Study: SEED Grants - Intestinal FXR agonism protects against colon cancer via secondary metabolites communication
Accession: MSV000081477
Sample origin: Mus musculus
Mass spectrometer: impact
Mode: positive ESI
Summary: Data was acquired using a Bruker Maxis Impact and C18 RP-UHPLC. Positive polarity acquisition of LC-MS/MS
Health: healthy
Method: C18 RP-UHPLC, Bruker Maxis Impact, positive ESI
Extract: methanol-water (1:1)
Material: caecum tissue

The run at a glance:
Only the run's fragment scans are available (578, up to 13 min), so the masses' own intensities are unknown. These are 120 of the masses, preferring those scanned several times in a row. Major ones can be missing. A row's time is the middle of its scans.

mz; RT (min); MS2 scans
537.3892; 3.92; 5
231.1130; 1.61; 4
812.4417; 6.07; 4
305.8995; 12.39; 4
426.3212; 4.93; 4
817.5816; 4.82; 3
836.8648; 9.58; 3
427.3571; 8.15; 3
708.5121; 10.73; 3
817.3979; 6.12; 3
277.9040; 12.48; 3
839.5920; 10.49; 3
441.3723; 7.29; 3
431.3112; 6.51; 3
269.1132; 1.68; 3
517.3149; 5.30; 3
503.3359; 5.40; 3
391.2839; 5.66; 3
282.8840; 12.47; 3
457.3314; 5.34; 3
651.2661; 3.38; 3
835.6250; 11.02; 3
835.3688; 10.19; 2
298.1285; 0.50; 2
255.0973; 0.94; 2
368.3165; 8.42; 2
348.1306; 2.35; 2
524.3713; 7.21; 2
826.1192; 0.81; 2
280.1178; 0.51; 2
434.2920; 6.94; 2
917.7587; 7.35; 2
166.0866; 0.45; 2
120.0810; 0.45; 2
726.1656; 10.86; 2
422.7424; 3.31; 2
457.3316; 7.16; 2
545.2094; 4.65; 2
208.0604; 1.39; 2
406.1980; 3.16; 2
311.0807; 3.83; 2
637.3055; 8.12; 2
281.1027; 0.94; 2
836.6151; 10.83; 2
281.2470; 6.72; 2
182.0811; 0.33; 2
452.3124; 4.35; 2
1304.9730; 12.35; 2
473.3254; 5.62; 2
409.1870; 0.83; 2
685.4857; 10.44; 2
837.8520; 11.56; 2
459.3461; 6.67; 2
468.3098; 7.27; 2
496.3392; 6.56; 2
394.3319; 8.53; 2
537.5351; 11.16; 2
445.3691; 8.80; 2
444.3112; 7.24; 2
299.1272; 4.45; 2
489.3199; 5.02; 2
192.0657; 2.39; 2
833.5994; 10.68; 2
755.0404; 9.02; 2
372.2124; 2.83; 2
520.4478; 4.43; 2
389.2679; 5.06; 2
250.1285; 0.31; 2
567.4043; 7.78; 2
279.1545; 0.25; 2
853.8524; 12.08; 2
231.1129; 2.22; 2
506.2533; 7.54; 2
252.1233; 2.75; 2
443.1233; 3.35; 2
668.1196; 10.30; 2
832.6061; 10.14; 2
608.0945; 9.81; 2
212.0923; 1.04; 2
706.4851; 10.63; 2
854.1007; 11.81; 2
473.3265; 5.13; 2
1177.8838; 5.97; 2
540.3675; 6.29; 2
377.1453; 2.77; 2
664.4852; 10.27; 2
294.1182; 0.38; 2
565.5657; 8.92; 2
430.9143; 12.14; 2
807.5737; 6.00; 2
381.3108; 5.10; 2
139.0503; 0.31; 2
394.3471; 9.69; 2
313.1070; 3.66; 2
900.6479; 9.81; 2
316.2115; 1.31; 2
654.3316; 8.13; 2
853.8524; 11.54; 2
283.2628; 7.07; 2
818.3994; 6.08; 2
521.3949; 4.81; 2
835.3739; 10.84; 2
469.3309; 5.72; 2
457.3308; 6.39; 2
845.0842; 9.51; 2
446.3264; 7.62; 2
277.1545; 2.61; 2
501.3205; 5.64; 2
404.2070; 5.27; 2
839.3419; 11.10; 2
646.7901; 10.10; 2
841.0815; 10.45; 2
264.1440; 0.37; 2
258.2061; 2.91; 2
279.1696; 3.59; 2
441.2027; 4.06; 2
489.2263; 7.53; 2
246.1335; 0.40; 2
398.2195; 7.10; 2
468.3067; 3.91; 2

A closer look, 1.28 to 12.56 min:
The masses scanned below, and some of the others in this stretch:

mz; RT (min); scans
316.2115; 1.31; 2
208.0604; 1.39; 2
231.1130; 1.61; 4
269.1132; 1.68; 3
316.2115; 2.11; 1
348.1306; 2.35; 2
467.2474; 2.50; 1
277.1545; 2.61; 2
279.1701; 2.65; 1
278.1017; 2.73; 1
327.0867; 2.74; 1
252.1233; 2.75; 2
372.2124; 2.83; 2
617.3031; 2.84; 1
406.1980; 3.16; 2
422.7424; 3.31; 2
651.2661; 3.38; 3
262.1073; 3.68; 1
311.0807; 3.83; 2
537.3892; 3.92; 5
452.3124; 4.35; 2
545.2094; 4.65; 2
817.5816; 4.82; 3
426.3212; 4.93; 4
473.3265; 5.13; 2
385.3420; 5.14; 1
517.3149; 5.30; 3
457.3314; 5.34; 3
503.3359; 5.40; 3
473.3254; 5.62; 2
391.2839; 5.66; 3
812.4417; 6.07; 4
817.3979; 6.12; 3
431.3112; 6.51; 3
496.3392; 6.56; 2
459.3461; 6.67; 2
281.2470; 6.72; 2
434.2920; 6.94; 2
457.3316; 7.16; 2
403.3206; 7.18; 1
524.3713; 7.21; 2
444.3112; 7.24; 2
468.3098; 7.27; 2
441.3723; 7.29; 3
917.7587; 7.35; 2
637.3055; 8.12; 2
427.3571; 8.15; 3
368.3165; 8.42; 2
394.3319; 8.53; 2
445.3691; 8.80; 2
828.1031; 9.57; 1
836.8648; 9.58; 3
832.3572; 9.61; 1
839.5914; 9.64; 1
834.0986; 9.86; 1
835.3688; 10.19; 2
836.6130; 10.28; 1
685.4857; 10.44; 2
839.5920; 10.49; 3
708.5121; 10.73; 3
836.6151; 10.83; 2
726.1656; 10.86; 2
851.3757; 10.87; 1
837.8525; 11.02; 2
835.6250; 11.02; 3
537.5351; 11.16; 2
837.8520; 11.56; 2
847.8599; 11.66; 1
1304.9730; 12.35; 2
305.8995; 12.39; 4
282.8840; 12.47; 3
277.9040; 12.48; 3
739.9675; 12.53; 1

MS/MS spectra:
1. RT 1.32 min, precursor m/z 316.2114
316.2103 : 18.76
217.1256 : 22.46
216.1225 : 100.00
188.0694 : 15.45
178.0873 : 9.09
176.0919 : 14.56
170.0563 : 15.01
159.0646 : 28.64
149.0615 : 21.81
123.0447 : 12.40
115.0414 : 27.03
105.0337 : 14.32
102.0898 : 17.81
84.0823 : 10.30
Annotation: Likely formula C16H29NO5 ([M+H]+, ion C16H30NO5+). Confidence 0.74.
Annotated peaks:
- 316.2103 = C16H30NO5+ (precursor)
- 216.1225 = C10H18NO4+
- 176.0919 = C7H14NO4+
- 159.0646 = C7H11O4+
- 123.0447 = C7H7O2+
- 115.0414 = C8H5N+•
- 105.0337 = C7H5O+
Candidates for C16H29NO5 [M+H]+, with the chance of each:
- COC(=O)CCC(=O)OCCN1C(C)(C)CC(O)CC1(C)C, p=0.25
- C=C(CC(=O)OC)OOCCN1C(C)(C)CC(O)CC1(C)C, p=0.08
- not listed, p=0.67

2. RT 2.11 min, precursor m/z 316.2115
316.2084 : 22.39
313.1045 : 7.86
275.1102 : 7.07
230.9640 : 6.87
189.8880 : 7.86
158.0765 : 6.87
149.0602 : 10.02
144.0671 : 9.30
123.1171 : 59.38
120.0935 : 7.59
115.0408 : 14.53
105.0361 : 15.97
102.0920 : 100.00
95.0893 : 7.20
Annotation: Tentative composition C16H30NO5+. Confidence 0.56.
Annotated peaks:
- 316.2084 = C16H30NO5+ (precursor)
- 149.0602 = C9H9O2+
- 123.1171 = C9H15+
- 115.0408 = C8H5N+•
- 102.0920 = C5H12NO+
Candidates for C16H29NO5 [M+H]+, with the chance of each:
- COC(=O)CCC(=O)OCCN1C(C)(C)CC(O)CC1(C)C, p=0.40
- not listed, p=0.60

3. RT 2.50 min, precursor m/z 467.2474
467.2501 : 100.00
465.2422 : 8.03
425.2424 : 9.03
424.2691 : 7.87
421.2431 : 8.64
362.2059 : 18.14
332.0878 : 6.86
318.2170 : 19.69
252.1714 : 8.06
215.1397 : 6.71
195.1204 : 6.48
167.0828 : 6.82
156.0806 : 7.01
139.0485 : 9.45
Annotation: Losses from the precursor: CH2O2 to 421.2431. Small ions: 156.0806 C11H10N+.

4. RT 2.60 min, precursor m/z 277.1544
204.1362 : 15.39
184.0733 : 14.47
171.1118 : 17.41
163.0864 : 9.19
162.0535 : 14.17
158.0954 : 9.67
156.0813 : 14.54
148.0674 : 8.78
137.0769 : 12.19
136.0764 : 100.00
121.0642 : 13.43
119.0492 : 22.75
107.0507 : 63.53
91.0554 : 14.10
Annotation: Tentative composition C15H21N2O3+. A better scan would help confirm this.

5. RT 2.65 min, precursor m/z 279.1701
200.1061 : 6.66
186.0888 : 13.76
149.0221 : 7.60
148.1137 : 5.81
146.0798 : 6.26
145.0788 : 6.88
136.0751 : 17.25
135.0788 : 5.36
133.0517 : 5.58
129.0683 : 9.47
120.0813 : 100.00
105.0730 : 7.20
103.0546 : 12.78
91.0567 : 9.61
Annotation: Tentatively Phenylalanylisoleucine, CCC(C)C(NC(=O)C(N)Cc1ccccc1)C(=O)O or a related isomer (C15H22N2O3, [M+H]+). Confidence 0.59. Likely class: Carboxylic acids and derivatives.
Annotated peaks:
- 200.1061 = C13H14NO+
- 136.0751 = C8H10NO+
- 120.0813 = C8H10N+
- 103.0546 = C8H7+

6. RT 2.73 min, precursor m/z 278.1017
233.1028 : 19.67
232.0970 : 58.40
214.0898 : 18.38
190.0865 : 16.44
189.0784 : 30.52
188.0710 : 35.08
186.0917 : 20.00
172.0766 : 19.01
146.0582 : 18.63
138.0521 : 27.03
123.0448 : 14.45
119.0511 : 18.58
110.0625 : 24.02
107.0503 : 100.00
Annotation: Tentative composition C14H16NO5+. Confidence 0.81.
Annotated peaks:
- 232.0970 = C13H14NO3+ (CH2O2 lost)
- 190.0865 = C11H12NO2+ (C3H4O3 lost)
- 189.0784 = C11H11NO2+•
- 188.0710 = C11H10NO2+ (C3H6O3 lost)
- 186.0917 = C12H12NO+ (C2H4O4 lost)
- 172.0766 = C11H10NO+
- 123.0448 = C7H7O2+

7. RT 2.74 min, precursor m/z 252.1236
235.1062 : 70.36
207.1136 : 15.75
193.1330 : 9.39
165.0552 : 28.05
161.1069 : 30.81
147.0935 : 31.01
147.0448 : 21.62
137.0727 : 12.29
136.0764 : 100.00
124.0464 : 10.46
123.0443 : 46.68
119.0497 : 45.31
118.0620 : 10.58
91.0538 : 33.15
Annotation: Likely formula C13H17NO4 ([M+H]+, ion C13H18NO4+). Confidence 0.80. Likely class: Carboxylic acids and derivatives.
Annotated peaks:
- 165.0552 = C9H9O3+ (C4H9NO lost)
- 147.0448 = C9H7O2+
- 136.0764 = C8H10NO+
- 123.0443 = C7H7O2+
- 119.0497 = C8H7O+
- 91.0538 = C7H7+
Candidates for C13H17NO4 [M+H]+, with the chance of each:
- Tyr-C4:0, CCCC(=O)NC(Cc1ccc(O)cc1)C(=O)O, p=0.39
- CC(C)C(=O)NC(Cc1ccc(O)cc1)C(=O)O, p=0.10
- CCOC(=O)C(Cc1ccc(O)cc1)NC(C)=O, p=0.09
- methyl 3-(4-hydroxyphenyl)-2-(propanoylamino)propanoate, CCC(=O)NC(Cc1ccc(O)cc1)C(=O)OC, p=0.05
- not listed, p=0.37

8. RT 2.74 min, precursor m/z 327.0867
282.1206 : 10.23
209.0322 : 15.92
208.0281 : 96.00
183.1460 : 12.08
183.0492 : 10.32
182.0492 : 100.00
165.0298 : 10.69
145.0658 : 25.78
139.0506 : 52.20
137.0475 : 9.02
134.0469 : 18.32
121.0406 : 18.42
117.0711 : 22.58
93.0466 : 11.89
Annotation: Tentatively CSc1nc(NC(=O)NC(C(=O)O)C(C)O)c2[nH]cnc2n1 or a related isomer (C11H14N6O4S, [M+H]+). Confidence 0.50.
Annotated peaks:
- 208.0281 = C7H6N5OS+
- 182.0492 = C6H8N5S+
- 165.0298 = C7H5N2O3+
- 139.0506 = C6H7N2O2+
- 134.0469 = C5H4N5+
- 121.0406 = C6H5N2O+
Candidates for C11H14N6O4S [M+H]+, with the chance of each:
- CSc1nc(NC(=O)NC(C(=O)O)C(C)O)c2[nH]cnc2n1, p=0.40
- not listed, p=0.60

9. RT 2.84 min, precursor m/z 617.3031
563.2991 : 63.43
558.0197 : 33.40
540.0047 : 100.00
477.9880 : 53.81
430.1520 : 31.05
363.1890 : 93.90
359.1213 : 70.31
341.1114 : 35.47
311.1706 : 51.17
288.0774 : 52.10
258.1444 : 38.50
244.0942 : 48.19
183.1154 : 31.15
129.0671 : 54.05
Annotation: No confident match or formula.

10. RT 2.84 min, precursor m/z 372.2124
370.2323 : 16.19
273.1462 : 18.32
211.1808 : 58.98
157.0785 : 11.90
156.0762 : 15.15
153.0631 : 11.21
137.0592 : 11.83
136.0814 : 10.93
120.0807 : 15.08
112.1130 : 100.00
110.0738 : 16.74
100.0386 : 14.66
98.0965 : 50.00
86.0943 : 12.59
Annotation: Small ions: 156.0762 C6H10N3O2+, 120.0807 C8H10N+, 100.0386 C4H6NO2+, 98.0965 C6H12N+. Commonly read as 120.0807 (phenylalanine immonium), though other structures fit.

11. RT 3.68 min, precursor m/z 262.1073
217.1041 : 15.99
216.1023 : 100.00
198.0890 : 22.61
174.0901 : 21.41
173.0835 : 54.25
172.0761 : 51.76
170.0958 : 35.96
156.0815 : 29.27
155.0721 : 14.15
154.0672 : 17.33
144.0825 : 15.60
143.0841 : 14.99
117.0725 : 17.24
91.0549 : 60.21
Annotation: Likely formula C14H15NO4 ([M+H]+, ion C14H16NO4+). Confidence 0.90.
Annotated peaks:
- 216.1023 = C13H14NO2+ (CH2O2 lost)
- 198.0890 = C10H14O4+•
- 173.0835 = C11H11NO+•
- 172.0761 = C11H10NO+ (C3H6O3 lost)
- 170.0958 = C12H12N+ (C2H4O4 lost)
- 156.0815 = C11H10N+
- 155.0721 = C11H9N+•
- 91.0549 = C7H7+

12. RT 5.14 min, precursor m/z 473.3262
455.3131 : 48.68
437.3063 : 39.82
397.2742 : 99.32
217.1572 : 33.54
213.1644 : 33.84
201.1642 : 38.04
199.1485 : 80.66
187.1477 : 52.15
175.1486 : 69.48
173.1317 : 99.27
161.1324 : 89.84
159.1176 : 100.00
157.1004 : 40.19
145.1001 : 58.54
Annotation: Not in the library, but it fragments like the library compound (C=C(C)C1CCC2(C(=O)O)CCC3(C)C(CCC4C5(C)CCC(=O)C(C)(C)C5C(O)CC43C)C12) offset by +1.9793 = +O -CH2. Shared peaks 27, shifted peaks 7. Likely C29H44O5, observed as [M+H]+. The scaffold is a hypothesis.
Annotated peaks:
- 437.3063 = C29H41O3+ (2 H2O lost)
- 213.1644 = C16H21+
- 201.1642 = C15H21+
- 199.1485 = C15H19+
- 187.1477 = C14H19+
- 175.1486 = C13H19+
- 173.1317 = C13H17+
- 161.1324 = C12H17+
- 159.1176 = C12H15+
- 157.1004 = C12H13+

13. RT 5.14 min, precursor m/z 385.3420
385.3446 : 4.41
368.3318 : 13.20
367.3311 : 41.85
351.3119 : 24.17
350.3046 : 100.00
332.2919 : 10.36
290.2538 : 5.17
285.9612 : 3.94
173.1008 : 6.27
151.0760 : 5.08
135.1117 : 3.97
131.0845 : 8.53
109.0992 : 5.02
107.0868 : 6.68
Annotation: The ion is C22H45N2O3+. Confidence 0.91.
Annotated peaks:
- 385.3446 = C22H45N2O3+ (precursor)
- 367.3311 = C22H43N2O2+ (H2O lost)
- 350.3046 = C22H40NO2+ (H2O + NH3 lost)
- 151.0760 = C9H11O2+

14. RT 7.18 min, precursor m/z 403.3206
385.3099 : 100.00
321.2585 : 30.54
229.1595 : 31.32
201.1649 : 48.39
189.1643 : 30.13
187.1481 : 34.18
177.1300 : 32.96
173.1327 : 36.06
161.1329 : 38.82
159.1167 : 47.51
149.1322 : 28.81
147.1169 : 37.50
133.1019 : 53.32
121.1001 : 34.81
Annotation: The ion is C26H43O3+. Confidence 1.00. Likely class: Steroids and steroid derivatives.
Annotated peaks:
- 385.3099 = C26H41O2+ (H2O lost)
- 321.2585 = C24H33+
- 229.1595 = C16H21O+
- 189.1643 = C14H21+
- 187.1481 = C14H19+
- 173.1327 = C13H17+
- 161.1329 = C12H17+
- 159.1167 = C12H15+
- 149.1322 = C11H17+
- 147.1169 = C11H15+
- 133.1019 = C10H13+

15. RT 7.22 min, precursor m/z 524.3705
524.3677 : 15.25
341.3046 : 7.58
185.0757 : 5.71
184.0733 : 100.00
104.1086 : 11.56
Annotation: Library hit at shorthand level: LPC 18:0 | C26H54NO7P | [M+H]+.
Annotated peaks:
- 524.3677 = C26H55NO7P+ (precursor)
- 341.3046 = C21H41O3+
- 184.0733 = C5H15NO4P+

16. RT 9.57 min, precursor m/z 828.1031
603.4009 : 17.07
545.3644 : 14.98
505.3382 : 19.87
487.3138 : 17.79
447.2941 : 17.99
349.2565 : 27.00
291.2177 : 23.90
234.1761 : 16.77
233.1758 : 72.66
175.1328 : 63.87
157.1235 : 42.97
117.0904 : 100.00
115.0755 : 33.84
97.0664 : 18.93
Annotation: Small ions: 115.0755 C6H11O2+.

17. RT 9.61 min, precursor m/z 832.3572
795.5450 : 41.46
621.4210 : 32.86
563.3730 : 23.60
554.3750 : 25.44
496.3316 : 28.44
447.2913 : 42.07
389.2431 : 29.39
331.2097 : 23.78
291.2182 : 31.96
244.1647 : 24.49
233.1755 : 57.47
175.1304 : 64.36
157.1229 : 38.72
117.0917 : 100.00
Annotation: Small ions: 157.1229 C9H17O2+, 117.0917 C6H13O2+.

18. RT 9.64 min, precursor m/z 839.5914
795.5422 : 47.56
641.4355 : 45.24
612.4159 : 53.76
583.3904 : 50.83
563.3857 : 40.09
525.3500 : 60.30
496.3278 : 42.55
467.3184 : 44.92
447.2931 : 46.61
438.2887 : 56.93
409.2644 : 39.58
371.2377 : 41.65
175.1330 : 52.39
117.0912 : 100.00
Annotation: Small ions: 117.0912 C6H13O2+.

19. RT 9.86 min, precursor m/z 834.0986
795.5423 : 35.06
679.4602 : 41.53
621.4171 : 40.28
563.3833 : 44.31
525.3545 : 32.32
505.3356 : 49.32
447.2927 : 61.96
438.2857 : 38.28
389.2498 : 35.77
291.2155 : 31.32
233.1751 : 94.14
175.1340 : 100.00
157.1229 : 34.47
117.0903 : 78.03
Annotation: Small ions: 157.1229 C9H17O2+.

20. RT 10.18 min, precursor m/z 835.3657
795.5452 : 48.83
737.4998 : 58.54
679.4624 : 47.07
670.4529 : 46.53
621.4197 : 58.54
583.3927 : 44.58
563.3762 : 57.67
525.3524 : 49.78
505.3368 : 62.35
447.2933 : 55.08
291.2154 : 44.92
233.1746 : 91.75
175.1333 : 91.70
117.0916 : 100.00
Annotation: Small ions: 117.0916 C6H13O2+.

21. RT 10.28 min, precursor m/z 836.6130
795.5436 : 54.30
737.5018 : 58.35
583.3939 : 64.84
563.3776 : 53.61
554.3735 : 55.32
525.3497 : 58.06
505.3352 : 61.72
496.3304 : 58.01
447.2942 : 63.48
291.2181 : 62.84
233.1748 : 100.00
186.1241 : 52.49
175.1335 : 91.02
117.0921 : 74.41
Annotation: No confident match or formula.

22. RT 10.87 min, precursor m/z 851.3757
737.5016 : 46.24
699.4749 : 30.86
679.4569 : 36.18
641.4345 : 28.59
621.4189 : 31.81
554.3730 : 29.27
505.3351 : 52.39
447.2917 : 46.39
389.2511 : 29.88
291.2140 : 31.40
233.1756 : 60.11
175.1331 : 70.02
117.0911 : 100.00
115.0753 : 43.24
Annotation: Small ions: 117.0911 C6H13O2+, 115.0753 C6H11O2+.

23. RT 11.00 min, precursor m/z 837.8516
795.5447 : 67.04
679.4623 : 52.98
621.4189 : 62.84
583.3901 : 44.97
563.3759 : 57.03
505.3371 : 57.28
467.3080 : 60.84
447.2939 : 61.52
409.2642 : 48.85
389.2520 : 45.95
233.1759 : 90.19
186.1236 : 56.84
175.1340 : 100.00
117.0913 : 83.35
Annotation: Small ions: 117.0913 C6H13O2+.

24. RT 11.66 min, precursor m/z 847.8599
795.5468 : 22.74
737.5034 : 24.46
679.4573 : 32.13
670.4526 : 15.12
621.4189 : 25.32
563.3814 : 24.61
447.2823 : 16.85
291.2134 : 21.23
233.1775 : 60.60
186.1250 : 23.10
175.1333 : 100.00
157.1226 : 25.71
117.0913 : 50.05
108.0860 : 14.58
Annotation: Small ions: 157.1226 C9H17O2+, 117.0913 C6H13O2+.

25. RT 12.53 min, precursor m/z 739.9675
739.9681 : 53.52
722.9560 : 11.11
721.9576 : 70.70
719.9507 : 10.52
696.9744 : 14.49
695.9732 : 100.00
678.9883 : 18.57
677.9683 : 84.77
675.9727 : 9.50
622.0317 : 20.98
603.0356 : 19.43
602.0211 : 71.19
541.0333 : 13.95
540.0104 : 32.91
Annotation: Ion C20H16BrFN7O18+; neutral C20H15BrFN7O18, RDBE 16; structure open.
Annotated peaks:
- 739.9681 = C20H16BrFN7O18+ (precursor)
- 721.9576 = C20H14BrFN7O17+ (H2O lost)
- 675.9727 = C19H15BrN7O16+ (CHFO2 lost)
- 622.0317 = C17H13FN7O18+
- 603.0356 = C19H14FN5O17+•
- 602.0211 = C17H12N7O18+

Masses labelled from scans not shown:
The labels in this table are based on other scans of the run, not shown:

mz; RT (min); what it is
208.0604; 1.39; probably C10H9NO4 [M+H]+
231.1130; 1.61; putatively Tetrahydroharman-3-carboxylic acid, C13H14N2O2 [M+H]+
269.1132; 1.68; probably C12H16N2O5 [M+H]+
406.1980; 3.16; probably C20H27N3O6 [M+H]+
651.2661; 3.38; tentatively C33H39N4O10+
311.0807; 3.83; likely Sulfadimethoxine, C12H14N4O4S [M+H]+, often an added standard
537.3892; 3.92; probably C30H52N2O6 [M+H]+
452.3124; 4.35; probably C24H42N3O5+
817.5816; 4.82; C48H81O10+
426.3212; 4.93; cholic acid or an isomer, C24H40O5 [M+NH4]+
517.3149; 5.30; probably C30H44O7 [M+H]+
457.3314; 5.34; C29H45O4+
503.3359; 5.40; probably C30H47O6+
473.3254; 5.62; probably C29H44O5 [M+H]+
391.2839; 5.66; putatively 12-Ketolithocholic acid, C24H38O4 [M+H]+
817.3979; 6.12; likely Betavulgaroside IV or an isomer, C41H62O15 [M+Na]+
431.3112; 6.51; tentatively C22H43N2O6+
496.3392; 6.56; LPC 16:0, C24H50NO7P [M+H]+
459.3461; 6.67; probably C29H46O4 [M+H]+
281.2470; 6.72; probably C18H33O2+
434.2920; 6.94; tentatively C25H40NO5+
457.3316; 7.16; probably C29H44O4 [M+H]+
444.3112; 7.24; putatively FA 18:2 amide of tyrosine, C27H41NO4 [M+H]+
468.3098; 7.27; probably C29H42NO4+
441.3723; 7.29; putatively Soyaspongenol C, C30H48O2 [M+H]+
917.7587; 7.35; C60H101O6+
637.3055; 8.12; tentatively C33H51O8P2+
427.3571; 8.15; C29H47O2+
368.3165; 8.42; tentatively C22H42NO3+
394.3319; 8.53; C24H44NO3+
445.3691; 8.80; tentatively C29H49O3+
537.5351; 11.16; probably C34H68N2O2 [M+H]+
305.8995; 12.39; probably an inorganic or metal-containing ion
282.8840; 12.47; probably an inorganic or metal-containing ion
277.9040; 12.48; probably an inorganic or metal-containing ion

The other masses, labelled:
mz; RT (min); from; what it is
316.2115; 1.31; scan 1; probably C16H29NO5 [M+H]+
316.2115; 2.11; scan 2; tentatively C16H30NO5+
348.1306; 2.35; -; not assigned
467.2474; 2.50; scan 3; not assigned
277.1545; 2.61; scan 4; tentatively C15H21N2O3+
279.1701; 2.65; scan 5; tentatively Phenylalanylisoleucine or an isomer, C15H22N2O3 [M+H]+
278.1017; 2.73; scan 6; tentatively C14H16NO5+
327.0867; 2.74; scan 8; tentatively CSc1nc(NC(=O)NC(C(=O)O)C(C)O)c2[nH]cnc2n1 or an isomer, C11H14N6O4S [M+H]+
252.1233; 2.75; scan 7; probably C13H17NO4 [M+H]+
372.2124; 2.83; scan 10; not assigned
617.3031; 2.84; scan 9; not assigned
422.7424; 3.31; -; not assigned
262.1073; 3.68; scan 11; probably C14H15NO4 [M+H]+
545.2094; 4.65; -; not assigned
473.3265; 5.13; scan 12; probably C29H44O5 [M+H]+
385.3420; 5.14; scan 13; C22H45N2O3+
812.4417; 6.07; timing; probably [M+NH4]+ of the molecule that gives 817.3979 (likely Betavulgaroside IV or an isomer)
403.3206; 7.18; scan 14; C26H43O3+
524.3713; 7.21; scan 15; putatively LPC 18:0, C26H54NO7P [M+H]+
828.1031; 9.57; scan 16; not assigned
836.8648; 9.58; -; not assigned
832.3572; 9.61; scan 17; not assigned
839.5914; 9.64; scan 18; not assigned
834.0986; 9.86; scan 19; not assigned
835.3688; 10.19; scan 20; not assigned
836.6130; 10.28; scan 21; not assigned
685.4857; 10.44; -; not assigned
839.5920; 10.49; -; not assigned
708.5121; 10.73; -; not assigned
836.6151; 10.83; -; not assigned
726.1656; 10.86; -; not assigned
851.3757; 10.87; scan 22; not assigned
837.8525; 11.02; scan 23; not assigned
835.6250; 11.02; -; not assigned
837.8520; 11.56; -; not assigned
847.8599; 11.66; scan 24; not assigned
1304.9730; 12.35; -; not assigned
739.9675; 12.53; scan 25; C20H16BrFN7O18+

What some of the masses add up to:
- At 6.12 min, 2 masses probably come from one molecule, likely Betavulgaroside IV or an isomer (C41H62O15): 817.3979 [M+Na]+ and 812.4417 [M+NH4]+.